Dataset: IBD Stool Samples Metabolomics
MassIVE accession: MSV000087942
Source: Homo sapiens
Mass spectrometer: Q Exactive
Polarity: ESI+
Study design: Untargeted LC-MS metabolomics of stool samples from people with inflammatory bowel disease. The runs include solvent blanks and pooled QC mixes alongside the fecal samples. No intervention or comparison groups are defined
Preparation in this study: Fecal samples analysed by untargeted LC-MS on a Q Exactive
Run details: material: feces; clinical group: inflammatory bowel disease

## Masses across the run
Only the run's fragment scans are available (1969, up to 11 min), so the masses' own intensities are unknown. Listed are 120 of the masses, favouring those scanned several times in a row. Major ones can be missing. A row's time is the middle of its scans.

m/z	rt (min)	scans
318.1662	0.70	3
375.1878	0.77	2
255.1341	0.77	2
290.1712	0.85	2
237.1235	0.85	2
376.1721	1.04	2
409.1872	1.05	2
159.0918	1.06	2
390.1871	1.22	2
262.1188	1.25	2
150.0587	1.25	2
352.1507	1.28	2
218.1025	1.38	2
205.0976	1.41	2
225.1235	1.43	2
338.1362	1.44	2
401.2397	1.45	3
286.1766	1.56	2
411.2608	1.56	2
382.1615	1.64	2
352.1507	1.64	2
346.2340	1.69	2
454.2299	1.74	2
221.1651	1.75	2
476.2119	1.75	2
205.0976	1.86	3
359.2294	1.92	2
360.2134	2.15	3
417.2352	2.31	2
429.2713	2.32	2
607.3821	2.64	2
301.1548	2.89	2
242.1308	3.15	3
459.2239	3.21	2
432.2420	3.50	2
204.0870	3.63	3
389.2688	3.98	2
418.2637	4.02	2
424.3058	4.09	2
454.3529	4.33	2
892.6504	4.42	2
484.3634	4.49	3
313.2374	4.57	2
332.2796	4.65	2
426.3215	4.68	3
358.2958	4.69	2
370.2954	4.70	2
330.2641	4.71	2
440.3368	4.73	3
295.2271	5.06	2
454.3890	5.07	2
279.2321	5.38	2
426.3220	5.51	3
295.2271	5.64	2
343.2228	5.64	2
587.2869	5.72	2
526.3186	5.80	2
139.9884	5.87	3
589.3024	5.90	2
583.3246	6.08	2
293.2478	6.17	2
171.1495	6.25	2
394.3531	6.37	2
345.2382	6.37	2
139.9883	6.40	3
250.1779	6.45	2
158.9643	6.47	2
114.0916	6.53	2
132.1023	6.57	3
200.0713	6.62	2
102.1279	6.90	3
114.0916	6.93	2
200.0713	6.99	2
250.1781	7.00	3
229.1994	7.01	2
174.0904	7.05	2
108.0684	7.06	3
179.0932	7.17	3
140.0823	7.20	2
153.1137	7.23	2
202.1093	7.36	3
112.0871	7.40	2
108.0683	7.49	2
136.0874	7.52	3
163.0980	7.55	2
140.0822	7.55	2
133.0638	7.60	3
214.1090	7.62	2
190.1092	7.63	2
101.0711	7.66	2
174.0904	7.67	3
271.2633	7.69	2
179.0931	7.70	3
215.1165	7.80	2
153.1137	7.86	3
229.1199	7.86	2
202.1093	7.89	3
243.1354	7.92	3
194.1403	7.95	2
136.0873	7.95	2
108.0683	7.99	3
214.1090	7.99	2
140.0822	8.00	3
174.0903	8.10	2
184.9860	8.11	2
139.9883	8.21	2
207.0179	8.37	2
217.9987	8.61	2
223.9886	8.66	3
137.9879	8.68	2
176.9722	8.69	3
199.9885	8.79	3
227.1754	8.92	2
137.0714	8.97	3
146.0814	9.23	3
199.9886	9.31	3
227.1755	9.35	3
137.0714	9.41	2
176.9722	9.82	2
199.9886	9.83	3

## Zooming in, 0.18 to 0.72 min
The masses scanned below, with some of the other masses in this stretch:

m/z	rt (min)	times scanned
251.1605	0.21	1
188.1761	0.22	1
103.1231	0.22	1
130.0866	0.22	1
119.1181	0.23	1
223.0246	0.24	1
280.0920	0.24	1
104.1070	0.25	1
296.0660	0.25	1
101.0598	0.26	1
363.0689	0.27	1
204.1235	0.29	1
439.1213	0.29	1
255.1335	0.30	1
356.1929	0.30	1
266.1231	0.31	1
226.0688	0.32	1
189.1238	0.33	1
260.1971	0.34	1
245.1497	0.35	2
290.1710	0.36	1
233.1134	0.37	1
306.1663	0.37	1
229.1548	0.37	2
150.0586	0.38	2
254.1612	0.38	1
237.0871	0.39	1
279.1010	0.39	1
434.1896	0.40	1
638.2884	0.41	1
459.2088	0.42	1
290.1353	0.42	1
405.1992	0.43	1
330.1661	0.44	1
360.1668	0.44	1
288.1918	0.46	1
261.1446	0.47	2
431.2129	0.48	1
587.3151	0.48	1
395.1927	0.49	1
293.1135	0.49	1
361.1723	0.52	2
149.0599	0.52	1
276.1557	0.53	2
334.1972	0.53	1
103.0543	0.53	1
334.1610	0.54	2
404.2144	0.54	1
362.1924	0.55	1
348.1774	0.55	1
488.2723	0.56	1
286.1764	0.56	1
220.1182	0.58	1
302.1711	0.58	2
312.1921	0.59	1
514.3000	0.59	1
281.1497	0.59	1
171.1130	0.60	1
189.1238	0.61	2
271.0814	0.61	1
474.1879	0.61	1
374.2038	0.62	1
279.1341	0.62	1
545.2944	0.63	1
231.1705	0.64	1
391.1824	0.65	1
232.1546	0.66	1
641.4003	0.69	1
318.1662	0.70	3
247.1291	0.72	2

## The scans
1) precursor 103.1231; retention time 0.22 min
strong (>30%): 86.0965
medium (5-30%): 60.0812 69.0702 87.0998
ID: Composition C5H15N2+; not identified further. Confidence 1.00. Class: Organonitrogen compounds.
Assigned peaks:
  60.0812: C3H10N+ (loss of C2H5N)
  86.0965: C5H12N+ (loss of NH3)

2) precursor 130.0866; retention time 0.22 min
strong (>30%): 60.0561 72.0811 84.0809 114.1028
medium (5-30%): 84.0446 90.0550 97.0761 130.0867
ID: Likely formula C6H11NO2 ([M+H]+, ion C6H12NO2+). Confidence 0.91.
Assigned peaks:
  72.0811: C4H10N+ (loss of C2H2O2)
  84.0446: C4H6NO+ (loss of C2H6O)
  84.0809: C5H10N+ (loss of CH2O2)
  90.0550: C3H8NO2+ (loss of C3H4)
  130.0867: C6H12NO2+ (precursor)

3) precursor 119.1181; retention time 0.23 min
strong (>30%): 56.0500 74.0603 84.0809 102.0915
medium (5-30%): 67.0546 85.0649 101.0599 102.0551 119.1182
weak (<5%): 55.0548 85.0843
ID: Likely formula C5H14N2O ([M+H]+, ion C5H15N2O+). Confidence 0.82.
Assigned peaks:
  55.0548: C4H7+
  56.0500: C3H6N+
  74.0603: C3H8NO+ (loss of C2H7N)
  84.0809: C5H10N+ (loss of H2O + NH3)
  102.0915: C5H12NO+ (loss of NH3)
  119.1182: C5H15N2O+ (precursor)

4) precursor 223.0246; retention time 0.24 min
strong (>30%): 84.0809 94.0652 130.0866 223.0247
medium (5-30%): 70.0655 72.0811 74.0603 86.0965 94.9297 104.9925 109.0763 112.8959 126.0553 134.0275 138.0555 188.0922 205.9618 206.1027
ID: Fragments with one fitting formula: 74.0603 C3H8NO+. Formula: undetermined. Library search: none.

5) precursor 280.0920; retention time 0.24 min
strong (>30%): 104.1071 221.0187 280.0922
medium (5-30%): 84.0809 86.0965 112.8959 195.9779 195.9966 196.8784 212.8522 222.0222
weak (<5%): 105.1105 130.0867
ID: Glycero-3-phosphocholine, C[N+](C)(C)CCOP(=O)([O-])OCC(O)CO; C8H20NO6P, [M+Na]+. No standard was run. Confidence 0.94. Class: Glycerophospholipids.
Ranked candidates for C8H20NO6P [M+Na]+:
  Glycero-3-phosphocholine, C[N+](C)(C)CCOP(=O)([O-])OCC(O)CO, p=94%
  other, p=6%
Assigned peaks:
  84.0809: C5H10N+
  86.0965: C5H12N+ (loss of C3H8NaO6P)
  104.1071: C5H14NO+ choline
  130.0867: C6H12NO2+
  221.0187: C5H11NaO6P+ (*CCOP(=O)([O-])OCC(O)CO)
  280.0922: C8H20NNaO6P+ (precursor)

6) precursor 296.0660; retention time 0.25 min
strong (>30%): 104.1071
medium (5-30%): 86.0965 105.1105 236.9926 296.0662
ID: Appears at about the same time as scan 5, and together they fit one molecule, C8H20NO6P, as [M+Na]+ there and [M+K]+ here. Glycero-3-phosphocholine, C[N+](C)(C)CCOP(=O)([O-])OCC(O)CO; C8H20NO6P, [M+K]+. No standard was run. Confidence 0.95. Class: Glycerophospholipids.
Ranked candidates for C8H20NO6P [M+K]+:
  Glycero-3-phosphocholine, C[N+](C)(C)CCOP(=O)([O-])OCC(O)CO, p=95%
  other, p=5%
Assigned peaks:
  86.0965: C5H12N+
  104.1071: C5H14NO+ choline
  236.9926: C5H11KO6P+ (*CCOP(=O)([O-])OCC(O)CO)
  296.0662: C8H20KNO6P+ (precursor)

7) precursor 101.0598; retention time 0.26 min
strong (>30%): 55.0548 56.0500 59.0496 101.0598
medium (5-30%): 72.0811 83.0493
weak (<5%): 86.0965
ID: Likely formula C5H8O2 ([M+H]+, ion C5H9O2+). Confidence 0.98.
Ranked candidates for C5H8O2 [M+H]+:
  5-valerolactone, O=C1CCCCO1, p=25%
  4-pentenoic acid, C=CCCC(=O)O, p=5%
  Gamma-Valerolactone, CC1CCC(=O)O1, p=5%
  Glutaraldehyde, O=CCCCC=O, p=3%
  other, p=62%
Assigned peaks:
  55.0548: C4H7+ (loss of CH2O2)
  59.0496: C3H7O+ (loss of C2H2O)
  83.0493: C5H7O+ (loss of H2O)
  101.0598: C5H9O2+ (precursor)

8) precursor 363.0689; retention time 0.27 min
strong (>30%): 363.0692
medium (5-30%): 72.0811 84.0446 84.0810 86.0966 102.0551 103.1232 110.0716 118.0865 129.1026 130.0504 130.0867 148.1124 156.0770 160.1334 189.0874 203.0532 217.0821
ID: Fragments with one fitting formula: 160.1334 C8H18NO2+, 156.0770 C6H10N3O2+, 148.1124 C10H14N+, 130.0867 C6H12NO2+, 130.0504 C5H8NO3+, 129.1026 C6H13N2O+, 118.0865 C5H12NO2+, 110.0716 C5H8N3+, 103.1232 C5H15N2+, 102.0551 C4H8NO2+, 86.0966 C5H12N+, 84.0810 C5H10N+, 84.0446 C4H6NO+, 72.0811 C4H10N+. Commonly read as 110.0716 (histidine immonium), 86.0966 (leucine or isoleucine immonium), 84.0810 (lysine or pipecolate immonium), though other structures fit. Formula: undetermined. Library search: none.

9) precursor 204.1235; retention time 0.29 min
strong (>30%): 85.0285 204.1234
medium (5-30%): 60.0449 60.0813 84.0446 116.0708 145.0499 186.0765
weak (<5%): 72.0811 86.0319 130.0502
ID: Composition C9H18NO4+; not identified further. Confidence 1.00.
Assigned peaks:
  60.0449: C2H6NO+ (loss of C7H12O3)
  60.0813: C3H10N+ (loss of C6H8O4)
  72.0811: C4H10N+ (loss of C5H8O4)
  84.0446: C4H6NO+ (loss of C5H12O3)
  85.0285: C4H5O2+ (loss of C5H13NO2)
  116.0708: C5H10NO2+ (loss of C4H8O2)
  130.0502: C5H8NO3+ (loss of C4H10O)
  145.0499: C6H9O4+ (loss of C3H9N)
  204.1234: C9H18NO4+ (precursor)

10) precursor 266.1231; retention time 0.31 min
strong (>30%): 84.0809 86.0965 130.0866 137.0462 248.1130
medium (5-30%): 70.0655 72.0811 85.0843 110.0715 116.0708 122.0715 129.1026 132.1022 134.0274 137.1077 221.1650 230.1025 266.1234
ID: Likely formula C10H19NO7 ([M+H]+, ion C10H20NO7+). This scan alone may not settle the call. Confidence 0.71.
Assigned peaks:
  70.0655: C4H8N+ (loss of C6H12O7)
  72.0811: C4H10N+ (loss of C6H10O7)
  84.0809: C5H10N+ (loss of C5H10O7)
  86.0965: C5H12N+ (loss of C5H8O7)
  116.0708: C5H10NO2+ (loss of C5H10O5)
  130.0866: C6H12NO2+ (loss of C4H8O5)
  132.1022: C6H14NO2+ (loss of C4H6O5)
  230.1025: C10H16NO5+ (loss of 2 H2O)
  248.1130: C10H18NO6+ (loss of H2O)
  266.1234: C10H20NO7+ (precursor)

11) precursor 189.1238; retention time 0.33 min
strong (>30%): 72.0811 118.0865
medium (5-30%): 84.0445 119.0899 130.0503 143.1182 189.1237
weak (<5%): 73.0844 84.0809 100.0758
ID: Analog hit: Gly-Val | CC(C)C(NC(=O)CN)C(=O)O | [M+H]+ | delta +14.0157 | +CH2. Ion C8H17N2O3+, neutral C8H16N2O3. Probably one more CH2 (methylated form or homolog); the site is not known. The formula is firmer than the structure.
Assigned peaks:
  72.0811: C4H10N+ (loss of C4H7NO3)
  84.0445: C4H6NO+ (loss of C4H11NO2)
  84.0809: C5H10N+ (loss of C3H7NO3)
  118.0865: C5H12NO2+ (loss of C3H5NO)
  143.1182: C7H15N2O+ (loss of CH2O2)
  189.1237: C8H17N2O3+ (precursor)

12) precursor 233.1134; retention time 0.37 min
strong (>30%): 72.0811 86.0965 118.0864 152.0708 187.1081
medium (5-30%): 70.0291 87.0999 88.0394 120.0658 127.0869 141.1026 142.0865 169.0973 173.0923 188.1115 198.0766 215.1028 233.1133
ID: Level 3: related to the [M+H]+ ion of aspartylleucine, CC(C)CC(NC(=O)C(N)CC(=O)O)C(=O)O, with -CH2 (-14.0157 Da). Likely C9H16N2O5, observed as [M+H]+. Most simply one CH2 fewer (demethylated form or lower homolog), position undetermined. The link is tentative.
Assigned peaks:
  70.0291: C3H4NO+ (loss of C6H13NO4)
  72.0811: C4H10N+ (loss of C5H7NO5)
  86.0965: C5H12N+ (loss of C4H5NO5)
  88.0394: C3H6NO2+ (loss of C6H11NO3)
  118.0864: C5H12NO2+ (loss of C4H5NO3)
  127.0869: C6H11N2O+ (loss of C3H6O4)
  141.1026: C7H13N2O+ (loss of C2H4O4)
  142.0865: C7H12NO2+ (loss of C2H5NO3)
  152.0708: C8H10NO2+
  169.0973: C8H13N2O2+ (loss of CH2O2 + H2O)
  173.0923: C7H13N2O3+ (loss of C2H4O2)
  187.1081: C8H15N2O3+ (loss of CH2O2)
  198.0766: C9H12NO4+ (loss of H2O + NH3)
  215.1028: C9H15N2O4+ (loss of H2O)
  233.1133: C9H17N2O5+ (precursor)

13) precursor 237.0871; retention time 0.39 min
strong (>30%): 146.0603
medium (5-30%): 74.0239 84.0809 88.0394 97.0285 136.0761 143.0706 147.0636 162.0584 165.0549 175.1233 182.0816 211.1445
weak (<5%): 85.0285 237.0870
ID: Likely formula C11H12N2O4 ([M+H]+, ion C11H13N2O4+). Confidence 0.82.
Ranked candidates for C11H12N2O4 [M+H]+:
  3-(3-hydroxy-2-oxo-2,3-dihydro-1H-indol-3-yl)-alanine, NC(CC1(O)C(=O)Nc2ccccc21)C(=O)O, p=10%
  Formylkynurenine, NC(CC(=O)c1ccccc1NC=O)C(=O)O, p=10%
  other, p=80%
Assigned peaks:
  74.0239: C2H4NO2+ (loss of C9H9NO2)
  84.0809: C5H10N+ (loss of C6H3NO4)
  85.0285: C4H5O2+ (loss of C7H8N2O2)
  88.0394: C3H6NO2+ (loss of C8H7NO2)
  97.0285: C5H5O2+ (loss of C6H8N2O2)
  136.0761: C8H10NO+ (loss of C3H3NO3)
  143.0706: C7H11O3+ (loss of C4H2N2O)
  146.0603: C9H8NO+ (loss of C2H5NO3)
  165.0549: C9H9O3+ (loss of C2H4N2O)
  182.0816: C9H12NO3+ (loss of C2HNO)
  237.0870: C11H13N2O4+ (precursor)

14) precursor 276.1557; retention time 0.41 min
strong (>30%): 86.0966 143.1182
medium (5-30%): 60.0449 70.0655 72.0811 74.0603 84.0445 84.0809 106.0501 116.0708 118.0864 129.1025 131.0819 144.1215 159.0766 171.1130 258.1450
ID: Likely formula C11H21N3O5 ([M+H]+, ion C11H22N3O5+). Confidence 0.98. Class: Polypeptides.
Ranked candidates for C11H21N3O5 [M+H]+:
  Gly-Leu-Ser, CC(C)CC(NC(=O)CN)C(=O)NC(CO)C(=O)O, p=15%
  other, p=85%
Assigned peaks:
  60.0449: C2H6NO+
  70.0655: C4H8N+
  72.0811: C4H10N+
  74.0603: C3H8NO+
  84.0445: C4H6NO+ (loss of C7H16N2O4)
  84.0809: C5H10N+ (loss of C6H12N2O5)
  86.0966: C5H12N+ (loss of C6H10N2O5)
  106.0501: C3H8NO3+ (loss of C8H14N2O2)
  116.0708: C5H10NO2+ (loss of C6H12N2O3)
  118.0864: C5H12NO2+ (loss of C6H10N2O3)
  129.1025: C6H13N2O+ (loss of C5H9NO4)
  131.0819: C5H11N2O2+ (loss of C6H11NO3)
  143.1182: C7H15N2O+ (loss of C4H7NO4)
  159.0766: C6H11N2O3+ (loss of C5H11NO2)
  171.1130: C8H15N2O2+ (loss of C3H7NO3)
  258.1450: C11H20N3O4+ (loss of H2O)

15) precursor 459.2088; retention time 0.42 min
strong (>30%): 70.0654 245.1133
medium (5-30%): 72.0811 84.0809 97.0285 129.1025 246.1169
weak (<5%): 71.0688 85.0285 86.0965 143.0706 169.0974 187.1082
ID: Composition C19H31N4O9+; not identified further. Confidence 1.00.
Assigned peaks:
  70.0654: C4H8N+
  72.0811: C4H10N+
  84.0809: C5H10N+
  85.0285: C4H5O2+
  86.0965: C5H12N+
  97.0285: C5H5O2+
  129.1025: C6H13N2O+
  143.0706: C7H11O3+
  169.0974: C8H13N2O2+
  187.1082: C8H15N2O3+
  245.1133: C10H17N2O5+

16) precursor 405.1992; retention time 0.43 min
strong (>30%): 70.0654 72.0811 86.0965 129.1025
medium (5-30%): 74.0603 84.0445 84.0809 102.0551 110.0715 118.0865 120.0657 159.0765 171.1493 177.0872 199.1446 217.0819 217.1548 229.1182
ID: Likely formula C16H28N4O8 ([M+H]+, ion C16H29N4O8+). Confidence 0.84.
Assigned peaks:
  70.0654: C4H8N+
  72.0811: C4H10N+
  74.0603: C3H8NO+
  84.0445: C4H6NO+
  84.0809: C5H10N+
  86.0965: C5H12N+
  102.0551: C4H8NO2+
  110.0715: C5H8N3+
  118.0865: C5H12NO2+
  120.0657: C4H10NO3+
  129.1025: C6H13N2O+
  159.0765: C6H11N2O3+
  171.1493: C9H19N2O+
  177.0872: C6H13N2O4+
  199.1446: C10H19N2O2+
  217.0819: C8H13N2O5+ (loss of C8H16N2O3)
  217.1548: C10H21N2O3+ (loss of C6H8N2O5)
  229.1182: C10H17N2O4+ (loss of C6H12N2O4)

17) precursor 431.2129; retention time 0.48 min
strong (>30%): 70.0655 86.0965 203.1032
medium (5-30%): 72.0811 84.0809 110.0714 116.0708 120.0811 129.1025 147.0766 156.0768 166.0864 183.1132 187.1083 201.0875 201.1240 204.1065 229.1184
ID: Likely formula C18H30N4O8 ([M+H]+, ion C18H31N4O8+). Confidence 0.93. Class: Polypeptides.
Ranked candidates for C18H30N4O8 [M+H]+:
  CCC(C)C(NC(=O)C(N)CC(=O)O)C(=O)N1CCCC1C(=O)NC(CO)C(=O)O (in silico), p=11%
  CC(C)CC(NC(=O)C(N)CC(=O)O)C(=O)N1CCCC1C(=O)NC(CO)C(=O)O (in silico), p=6%
  other, p=83%
Assigned peaks:
  70.0655: C4H8N+
  72.0811: C4H10N+
  84.0809: C5H10N+
  86.0965: C5H12N+
  110.0714: C5H8N3+
  116.0708: C5H10NO2+
  120.0811: C8H10N+
  129.1025: C6H13N2O+
  147.0766: C5H11N2O3+
  156.0768: C6H10N3O2+
  166.0864: C9H12NO2+
  183.1132: C9H15N2O2+
  187.1083: C8H15N2O3+
  201.0875: C8H13N2O4+
  201.1240: C9H17N2O3+
  203.1032: C8H15N2O4+
  229.1184: C10H17N2O4+

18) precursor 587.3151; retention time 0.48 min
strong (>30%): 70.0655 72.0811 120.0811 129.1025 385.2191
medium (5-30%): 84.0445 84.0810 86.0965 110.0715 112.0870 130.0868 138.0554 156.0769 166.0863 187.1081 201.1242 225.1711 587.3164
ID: Fragments with one fitting formula: 156.0769 C6H10N3O2+, 138.0554 C7H8NO2+, 130.0868 C6H12NO2+, 129.1025 C6H13N2O+, 120.0811 C8H10N+, 112.0870 C5H10N3+, 110.0715 C5H8N3+, 86.0965 C5H12N+, 84.0810 C5H10N+, 84.0445 C4H6NO+, 72.0811 C4H10N+, 70.0655 C4H8N+. Commonly read as 120.0811 (phenylalanine immonium), 110.0715 (histidine immonium), 86.0965 (leucine or isoleucine immonium), though other structures fit. Formula: undetermined. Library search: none.

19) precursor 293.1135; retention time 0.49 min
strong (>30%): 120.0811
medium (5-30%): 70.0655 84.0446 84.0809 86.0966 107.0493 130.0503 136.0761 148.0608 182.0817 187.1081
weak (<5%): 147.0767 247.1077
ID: Composition C14H17N2O5+; not identified further. Confidence 0.99. Class: Carboxylic acids and derivatives.
Assigned peaks:
  70.0655: C4H8N+
  84.0446: C4H6NO+
  84.0809: C5H10N+
  86.0966: C5H12N+
  107.0493: C7H7O+ (loss of C7H10N2O4)
  120.0811: C8H10N+ (loss of C6H7NO5)
  130.0503: C5H8NO3+ (loss of C9H9NO2)
  136.0761: C8H10NO+ (loss of C6H7NO4)
  147.0767: C5H11N2O3+ (loss of C9H6O2)
  148.0608: C5H10NO4+ (loss of C9H7NO)
  182.0817: C9H12NO3+ (loss of C5H5NO2)
  247.1077: C13H15N2O3+ (loss of CH2O2)

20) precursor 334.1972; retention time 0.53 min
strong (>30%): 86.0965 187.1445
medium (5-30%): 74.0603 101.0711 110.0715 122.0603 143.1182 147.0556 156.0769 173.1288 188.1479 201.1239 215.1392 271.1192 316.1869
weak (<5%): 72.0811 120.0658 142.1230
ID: Likely formula C14H27N3O6 ([M+H]+, ion C14H28N3O6+). Confidence 0.96. Class: Polypeptides.
Ranked candidates for C14H27N3O6 [M+H]+:
  Thr-Leu-Thr, CC(C)CC(NC(=O)C(N)C(C)O)C(=O)NC(C(=O)O)C(C)O, p=19%
  Thr-Ile-Thr, CCC(C)C(NC(=O)C(N)C(C)O)C(=O)NC(C(=O)O)C(C)O, p=11%
  other, p=70%
Assigned peaks:
  72.0811: C4H10N+
  74.0603: C3H8NO+
  86.0965: C5H12N+
  101.0711: C4H9N2O+
  110.0715: C5H8N3+
  120.0658: C4H10NO3+
  122.0603: C7H8NO+
  142.1230: C8H16NO+ (loss of C6H12N2O5)
  143.1182: C7H15N2O+ (loss of C7H13NO5)
  147.0556: C8H7N2O+
  156.0769: C6H10N3O2+ (loss of C8H18O4)
  173.1288: C8H17N2O2+ (loss of C6H11NO4)
  187.1445: C9H19N2O2+ (loss of C5H9NO4)
  201.1239: C9H17N2O3+ (loss of C5H11NO3)
  215.1392: C10H19N2O3+ (loss of C4H9NO3)
  316.1869: C14H26N3O5+ (loss of H2O)

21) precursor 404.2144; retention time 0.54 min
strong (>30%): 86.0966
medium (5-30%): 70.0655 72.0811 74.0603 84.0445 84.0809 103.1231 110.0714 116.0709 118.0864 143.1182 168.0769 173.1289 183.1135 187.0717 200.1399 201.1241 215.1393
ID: Likely formula C16H29N5O7 ([M+H]+, ion C16H30N5O7+). This scan alone may not settle the call. Confidence 0.79.
Ranked candidates for C16H29N5O7 [M+H]+:
  CC(NC(=O)C(CC(N)=O)NC(=O)C(N)C(C)O)C(=O)NC(C(=O)O)C(C)C (in silico), p=15%
  other, p=85%
Assigned peaks:
  70.0655: C4H8N+
  72.0811: C4H10N+
  74.0603: C3H8NO+
  84.0445: C4H6NO+
  84.0809: C5H10N+
  86.0966: C5H12N+
  103.1231: C5H15N2+
  110.0714: C5H8N3+
  116.0709: C5H10NO2+
  118.0864: C5H12NO2+
  143.1182: C7H15N2O+
  168.0769: C7H10N3O2+
  173.1289: C8H17N2O2+
  183.1135: C9H15N2O2+
  187.0717: C7H11N2O4+
  200.1399: C9H18N3O2+
  201.1241: C9H17N2O3+
  215.1393: C10H19N2O3+ (loss of C6H11N3O4)

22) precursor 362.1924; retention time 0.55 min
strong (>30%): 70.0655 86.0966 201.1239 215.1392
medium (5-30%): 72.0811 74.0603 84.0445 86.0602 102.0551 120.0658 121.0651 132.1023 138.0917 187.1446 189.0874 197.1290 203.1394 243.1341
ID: Likely formula C15H27N3O7 ([M+H]+, ion C15H28N3O7+). Confidence 0.94. Class: Polypeptides.
Ranked candidates for C15H27N3O7 [M+H]+:
  Ile-Glu-Thr, CCC(C)C(N)C(=O)NC(CCC(=O)O)C(=O)NC(C(=O)O)C(C)O, p=25%
  Leu-Glu-Thr, CC(C)CC(N)C(=O)NC(CCC(=O)O)C(=O)NC(C(=O)O)C(C)O, p=5%
  other, p=70%
Assigned peaks:
  70.0655: C4H8N+
  72.0811: C4H10N+
  74.0603: C3H8NO+
  84.0445: C4H6NO+
  86.0602: C4H8NO+
  86.0966: C5H12N+
  102.0551: C4H8NO2+
  120.0658: C4H10NO3+
  121.0651: C8H9O+
  132.1023: C6H14NO2+
  138.0917: C8H12NO+
  187.1446: C9H19N2O2+ (loss of C6H9NO5)
  189.0874: C7H13N2O4+ (loss of C8H15NO3)
  197.1290: C10H17N2O2+ (loss of C5H11NO5)
  201.1239: C9H17N2O3+ (loss of C6H11NO4)
  203.1394: C9H19N2O3+ (loss of C6H9NO4)
  215.1392: C10H19N2O3+ (loss of C5H9NO4)
  243.1341: C11H19N2O4+ (loss of C4H9NO3)

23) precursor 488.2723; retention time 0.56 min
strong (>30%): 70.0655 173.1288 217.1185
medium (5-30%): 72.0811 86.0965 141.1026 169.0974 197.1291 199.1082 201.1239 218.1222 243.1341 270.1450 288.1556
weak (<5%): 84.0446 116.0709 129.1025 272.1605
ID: Likely formula C21H37N5O8 ([M+H]+, ion C21H38N5O8+). Confidence 0.98. Class: Polypeptides.
Assigned peaks:
  70.0655: C4H8N+
  72.0811: C4H10N+
  84.0446: C4H6NO+
  86.0965: C5H12N+
  116.0709: C5H10NO2+
  129.1025: C6H13N2O+
  141.1026: C7H13N2O+
  169.0974: C8H13N2O2+
  173.1288: C8H17N2O2+
  197.1291: C10H17N2O2+
  199.1082: C9H15N2O3+
  201.1239: C9H17N2O3+
  217.1185: C9H17N2O4+
  243.1341: C11H19N2O4+
  270.1450: C12H20N3O4+
  272.1605: C12H22N3O4+
  288.1556: C12H22N3O5+

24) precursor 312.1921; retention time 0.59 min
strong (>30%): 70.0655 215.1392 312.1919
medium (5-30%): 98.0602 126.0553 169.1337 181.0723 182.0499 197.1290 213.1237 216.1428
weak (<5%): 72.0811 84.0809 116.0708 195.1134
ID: Likely formula C15H25N3O4 ([M+H]+, ion C15H26N3O4+). Confidence 0.97. Class: Polypeptides.
Ranked candidates for C15H25N3O4 [M+H]+:
  Pro-Pro-Val, CC(C)C(NC(=O)C1CCCN1C(=O)C1CCCN1)C(=O)O, p=39%
  Val-pro-pro, CC(C)C(N)C(=O)N1CCCC1C(=O)N1CCCC1C(=O)O, p=11%
  Pro-Val-Pro, CC(C)C(NC(=O)C1CCCN1)C(=O)N1CCCC1C(=O)O, p=7%
  other, p=43%
Assigned peaks:
  70.0655: C4H8N+
  72.0811: C4H10N+
  84.0809: C5H10N+
  98.0602: C5H8NO+
  116.0708: C5H10NO2+ (loss of C10H16N2O2)
  126.0553: C6H8NO2+ (loss of C9H18N2O2)
  169.1337: C9H17N2O+ (loss of C6H9NO3)
  195.1134: C10H15N2O2+ (loss of C5H11NO2)
  197.1290: C10H17N2O2+ (loss of C5H9NO2)
  213.1237: C10H17N2O3+ (loss of C5H9NO)
  215.1392: C10H19N2O3+ (loss of C5H7NO)
  312.1919: C15H26N3O4+ (precursor)

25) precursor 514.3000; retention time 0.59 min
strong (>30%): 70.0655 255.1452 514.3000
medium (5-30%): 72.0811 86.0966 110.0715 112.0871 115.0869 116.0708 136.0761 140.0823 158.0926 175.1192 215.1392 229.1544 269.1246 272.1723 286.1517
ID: Fragments with one fitting formula: 158.0926 C6H12N3O2+, 140.0823 C6H10N3O+, 136.0761 C8H10NO+, 116.0708 C5H10NO2+, 115.0869 C5H11N2O+, 112.0871 C5H10N3+, 110.0715 C5H8N3+, 86.0966 C5H12N+, 72.0811 C4H10N+, 70.0655 C4H8N+. Commonly read as 86.0966 (leucine or isoleucine immonium), 70.0655 (proline immonium), though other structures fit. Formula: undetermined. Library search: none. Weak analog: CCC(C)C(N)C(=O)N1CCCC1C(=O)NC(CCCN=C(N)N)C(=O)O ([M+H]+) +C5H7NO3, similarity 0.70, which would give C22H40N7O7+.

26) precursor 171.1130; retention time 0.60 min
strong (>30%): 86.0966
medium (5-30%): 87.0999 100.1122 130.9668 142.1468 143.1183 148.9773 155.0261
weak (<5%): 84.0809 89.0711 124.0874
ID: Composition C8H15N2O2+; not identified further. Possibly formed in the source. Confidence 1.00.
Assigned peaks:
  84.0809: C5H10N+ (loss of C3H5NO2)
  86.0966: C5H12N+ (loss of C3H3NO2)
  89.0711: C3H9N2O+ (loss of C5H6O)
  100.1122: C6H14N+ (loss of C2HNO2)
  143.1183: C7H15N2O+ (loss of CO)

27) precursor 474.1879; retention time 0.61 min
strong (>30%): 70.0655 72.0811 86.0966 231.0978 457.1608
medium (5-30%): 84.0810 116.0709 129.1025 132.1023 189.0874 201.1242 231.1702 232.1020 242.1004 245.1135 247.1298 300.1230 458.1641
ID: Formula only (level 4): ion C23H28N3O8+; adduct uncertain.
Assigned peaks:
  70.0655: C4H8N+
  72.0811: C4H10N+
  84.0810: C5H10N+
  86.0966: C5H12N+
  116.0709: C5H10NO2+
  129.1025: C6H13N2O+
  132.1023: C6H14NO2+
  189.0874: C7H13N2O4+
  201.1242: C9H17N2O3+
  231.0978: C9H15N2O5+
  245.1135: C10H17N2O5+
  247.1298: C10H19N2O5+
  300.1230: C17H18NO4+ (loss of C6H10N2O4)
  457.1608: C23H25N2O8+ (loss of NH3)

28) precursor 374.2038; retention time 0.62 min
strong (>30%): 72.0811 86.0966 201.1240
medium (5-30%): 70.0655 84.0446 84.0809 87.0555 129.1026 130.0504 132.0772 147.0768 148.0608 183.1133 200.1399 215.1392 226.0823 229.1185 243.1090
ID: Likely formula C15H27N5O6 ([M+H]+, ion C15H28N5O6+). Confidence 0.95. Class: Polypeptides.
Assigned peaks:
  70.0655: C4H8N+
  72.0811: C4H10N+
  84.0446: C4H6NO+
  84.0809: C5H10N+
  86.0966: C5H12N+
  87.0555: C3H7N2O+
  129.1026: C6H13N2O+
  130.0504: C5H8NO3+
  132.0772: C4H10N3O2+
  147.0768: C5H11N2O3+
  148.0608: C5H10NO4+
  183.1133: C9H15N2O2+ (loss of C6H13N3O4)
  200.1399: C9H18N3O2+ (loss of C6H10N2O4)
  201.1240: C9H17N2O3+ (loss of C6H11N3O3)
  215.1392: C10H19N2O3+ (loss of C5H9N3O3)
  226.0823: C9H12N3O4+ (loss of C6H16N2O2)
  229.1185: C10H17N2O4+ (loss of C5H11N3O2)
  243.1090: C9H15N4O4+ (loss of C6H13NO2)

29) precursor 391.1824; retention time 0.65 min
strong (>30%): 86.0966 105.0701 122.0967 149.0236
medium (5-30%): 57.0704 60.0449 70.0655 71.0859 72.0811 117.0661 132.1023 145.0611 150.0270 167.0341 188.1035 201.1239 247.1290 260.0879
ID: Tentative composition C15H27N4O8+. Confidence 0.54.
Assigned peaks:
  57.0704: C4H9+
  60.0449: C2H6NO+
  70.0655: C4H8N+
  71.0859: C5H11+
  72.0811: C4H10N+
  86.0966: C5H12N+
  105.0701: C8H9+
  117.0661: C4H9N2O2+
  122.0967: C8H12N+
  132.1023: C6H14NO2+
  145.0611: C5H9N2O3+
  149.0236: C8H5O3+
  167.0341: C8H7O4+
  188.1035: C7H14N3O3+
  201.1239: C9H17N2O3+ (loss of C6H10N2O5)
  247.1290: C10H19N2O5+ (loss of C5H8N2O3)
  260.0879: C9H14N3O6+ (loss of C6H13NO2)

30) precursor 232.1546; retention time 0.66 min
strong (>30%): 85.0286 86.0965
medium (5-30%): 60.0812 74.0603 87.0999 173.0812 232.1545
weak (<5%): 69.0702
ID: CAR 4:0, C11H21NO4, [M+H]+; acylcarnitine by its class-specific fragments.
Assigned peaks:
  60.0812: C3H10N+ (loss of C8H12O4)
  69.0702: C5H9+ (loss of C6H13NO4)
  74.0603: C3H8NO+ (loss of C8H14O3)
  85.0286: C4H5O2+ (loss of C7H17NO2)
  86.0965: C5H12N+ (loss of C6H10O4)
  173.0812: C8H13O4+ (loss of C3H9N)
  232.1545: C11H22NO4+ (precursor)

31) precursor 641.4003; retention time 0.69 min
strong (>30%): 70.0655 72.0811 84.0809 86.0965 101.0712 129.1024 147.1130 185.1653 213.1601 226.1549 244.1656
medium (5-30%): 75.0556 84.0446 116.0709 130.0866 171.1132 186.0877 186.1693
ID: Fragments with one fitting formula: 171.1132 C8H15N2O2+, 147.1130 C6H15N2O2+, 130.0866 C6H12NO2+, 129.1024 C6H13N2O+, 116.0709 C5H10NO2+, 101.0712 C4H9N2O+, 86.0965 C5H12N+, 84.0809 C5H10N+, 84.0446 C4H6NO+, 75.0556 C2H7N2O+, 72.0811 C4H10N+, 70.0655 C4H8N+. Commonly read as 86.0965 (leucine or isoleucine immonium), 84.0809 (lysine or pipecolate immonium), 84.0446 (glutamate or glutamine fragment), though other structures fit. Formula: undetermined. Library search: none.

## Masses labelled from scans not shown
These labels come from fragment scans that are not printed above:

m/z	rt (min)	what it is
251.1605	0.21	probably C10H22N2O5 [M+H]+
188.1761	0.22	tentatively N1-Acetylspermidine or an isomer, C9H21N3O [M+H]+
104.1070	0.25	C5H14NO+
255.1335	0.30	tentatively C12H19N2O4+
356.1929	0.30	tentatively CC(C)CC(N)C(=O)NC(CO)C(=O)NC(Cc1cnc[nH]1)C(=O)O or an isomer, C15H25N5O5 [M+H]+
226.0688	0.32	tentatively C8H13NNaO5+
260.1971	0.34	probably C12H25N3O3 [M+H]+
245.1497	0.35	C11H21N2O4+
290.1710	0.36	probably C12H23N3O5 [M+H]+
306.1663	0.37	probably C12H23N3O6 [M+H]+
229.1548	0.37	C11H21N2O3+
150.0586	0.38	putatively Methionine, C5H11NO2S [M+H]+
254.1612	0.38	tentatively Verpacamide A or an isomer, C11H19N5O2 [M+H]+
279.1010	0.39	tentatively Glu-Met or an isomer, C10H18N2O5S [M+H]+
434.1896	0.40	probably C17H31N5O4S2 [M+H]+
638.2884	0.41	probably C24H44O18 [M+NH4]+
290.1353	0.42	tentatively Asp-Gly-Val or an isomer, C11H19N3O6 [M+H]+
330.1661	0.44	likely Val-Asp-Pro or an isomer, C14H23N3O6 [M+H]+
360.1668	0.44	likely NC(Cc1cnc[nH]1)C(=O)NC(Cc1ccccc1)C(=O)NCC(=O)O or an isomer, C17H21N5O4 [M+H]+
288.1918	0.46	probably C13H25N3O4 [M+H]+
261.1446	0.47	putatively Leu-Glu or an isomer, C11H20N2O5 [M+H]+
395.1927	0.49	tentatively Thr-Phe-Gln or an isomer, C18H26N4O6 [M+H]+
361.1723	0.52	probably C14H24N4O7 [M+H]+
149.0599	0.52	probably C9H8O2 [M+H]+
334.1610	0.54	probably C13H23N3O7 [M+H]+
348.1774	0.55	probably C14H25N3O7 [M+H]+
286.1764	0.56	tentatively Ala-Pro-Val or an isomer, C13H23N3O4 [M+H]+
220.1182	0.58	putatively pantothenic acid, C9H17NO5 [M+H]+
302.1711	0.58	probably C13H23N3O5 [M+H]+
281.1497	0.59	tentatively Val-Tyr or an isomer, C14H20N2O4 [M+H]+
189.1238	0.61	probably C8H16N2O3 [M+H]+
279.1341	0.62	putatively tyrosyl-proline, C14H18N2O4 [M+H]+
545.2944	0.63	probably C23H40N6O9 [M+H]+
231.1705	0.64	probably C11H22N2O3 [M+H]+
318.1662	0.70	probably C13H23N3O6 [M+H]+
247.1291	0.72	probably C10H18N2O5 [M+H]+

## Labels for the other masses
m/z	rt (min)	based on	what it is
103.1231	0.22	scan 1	C5H15N2+
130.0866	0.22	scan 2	probably C6H11NO2 [M+H]+
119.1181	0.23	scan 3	probably C5H14N2O [M+H]+
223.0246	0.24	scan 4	unassigned
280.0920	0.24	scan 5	Glycero-3-phosphocholine, C8H20NO6P [M+Na]+
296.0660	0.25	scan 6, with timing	probably [M+K]+ of the molecule that gives 280.0920 (Glycero-3-phosphocholine)
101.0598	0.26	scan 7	probably C5H8O2 [M+H]+
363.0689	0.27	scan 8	unassigned
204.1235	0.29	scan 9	C9H18NO4+
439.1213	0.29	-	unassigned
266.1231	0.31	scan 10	probably C10H19NO7 [M+H]+
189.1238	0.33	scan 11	probably C8H16N2O3 [M+H]+
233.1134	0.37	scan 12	probably C9H16N2O5 [M+H]+
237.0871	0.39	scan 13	probably C11H12N2O4 [M+H]+
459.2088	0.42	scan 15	C19H31N4O9+
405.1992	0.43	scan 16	probably C16H28N4O8 [M+H]+
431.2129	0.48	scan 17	probably C18H30N4O8 [M+H]+
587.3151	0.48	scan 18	unassigned
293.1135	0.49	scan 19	C14H17N2O5+
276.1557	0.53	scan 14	probably C11H21N3O5 [M+H]+
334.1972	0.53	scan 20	probably C14H27N3O6 [M+H]+
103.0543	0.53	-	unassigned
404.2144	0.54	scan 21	probably C16H29N5O7 [M+H]+
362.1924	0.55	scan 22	probably C15H27N3O7 [M+H]+
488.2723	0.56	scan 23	probably C21H37N5O8 [M+H]+
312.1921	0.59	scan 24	probably C15H25N3O4 [M+H]+
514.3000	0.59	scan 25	unassigned
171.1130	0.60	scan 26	C8H15N2O2+
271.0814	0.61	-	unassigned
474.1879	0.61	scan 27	C23H28N3O8+
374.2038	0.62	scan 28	probably C15H27N5O6 [M+H]+
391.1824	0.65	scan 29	tentatively C15H27N4O8+
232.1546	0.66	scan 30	CAR 4:0, C11H21NO4 [M+H]+
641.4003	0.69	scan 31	unassigned

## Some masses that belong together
- At 0.24 min, 2 masses probably come from one molecule, Glycero-3-phosphocholine (C8H20NO6P): 280.0920 [M+Na]+ and 296.0660 [M+K]+.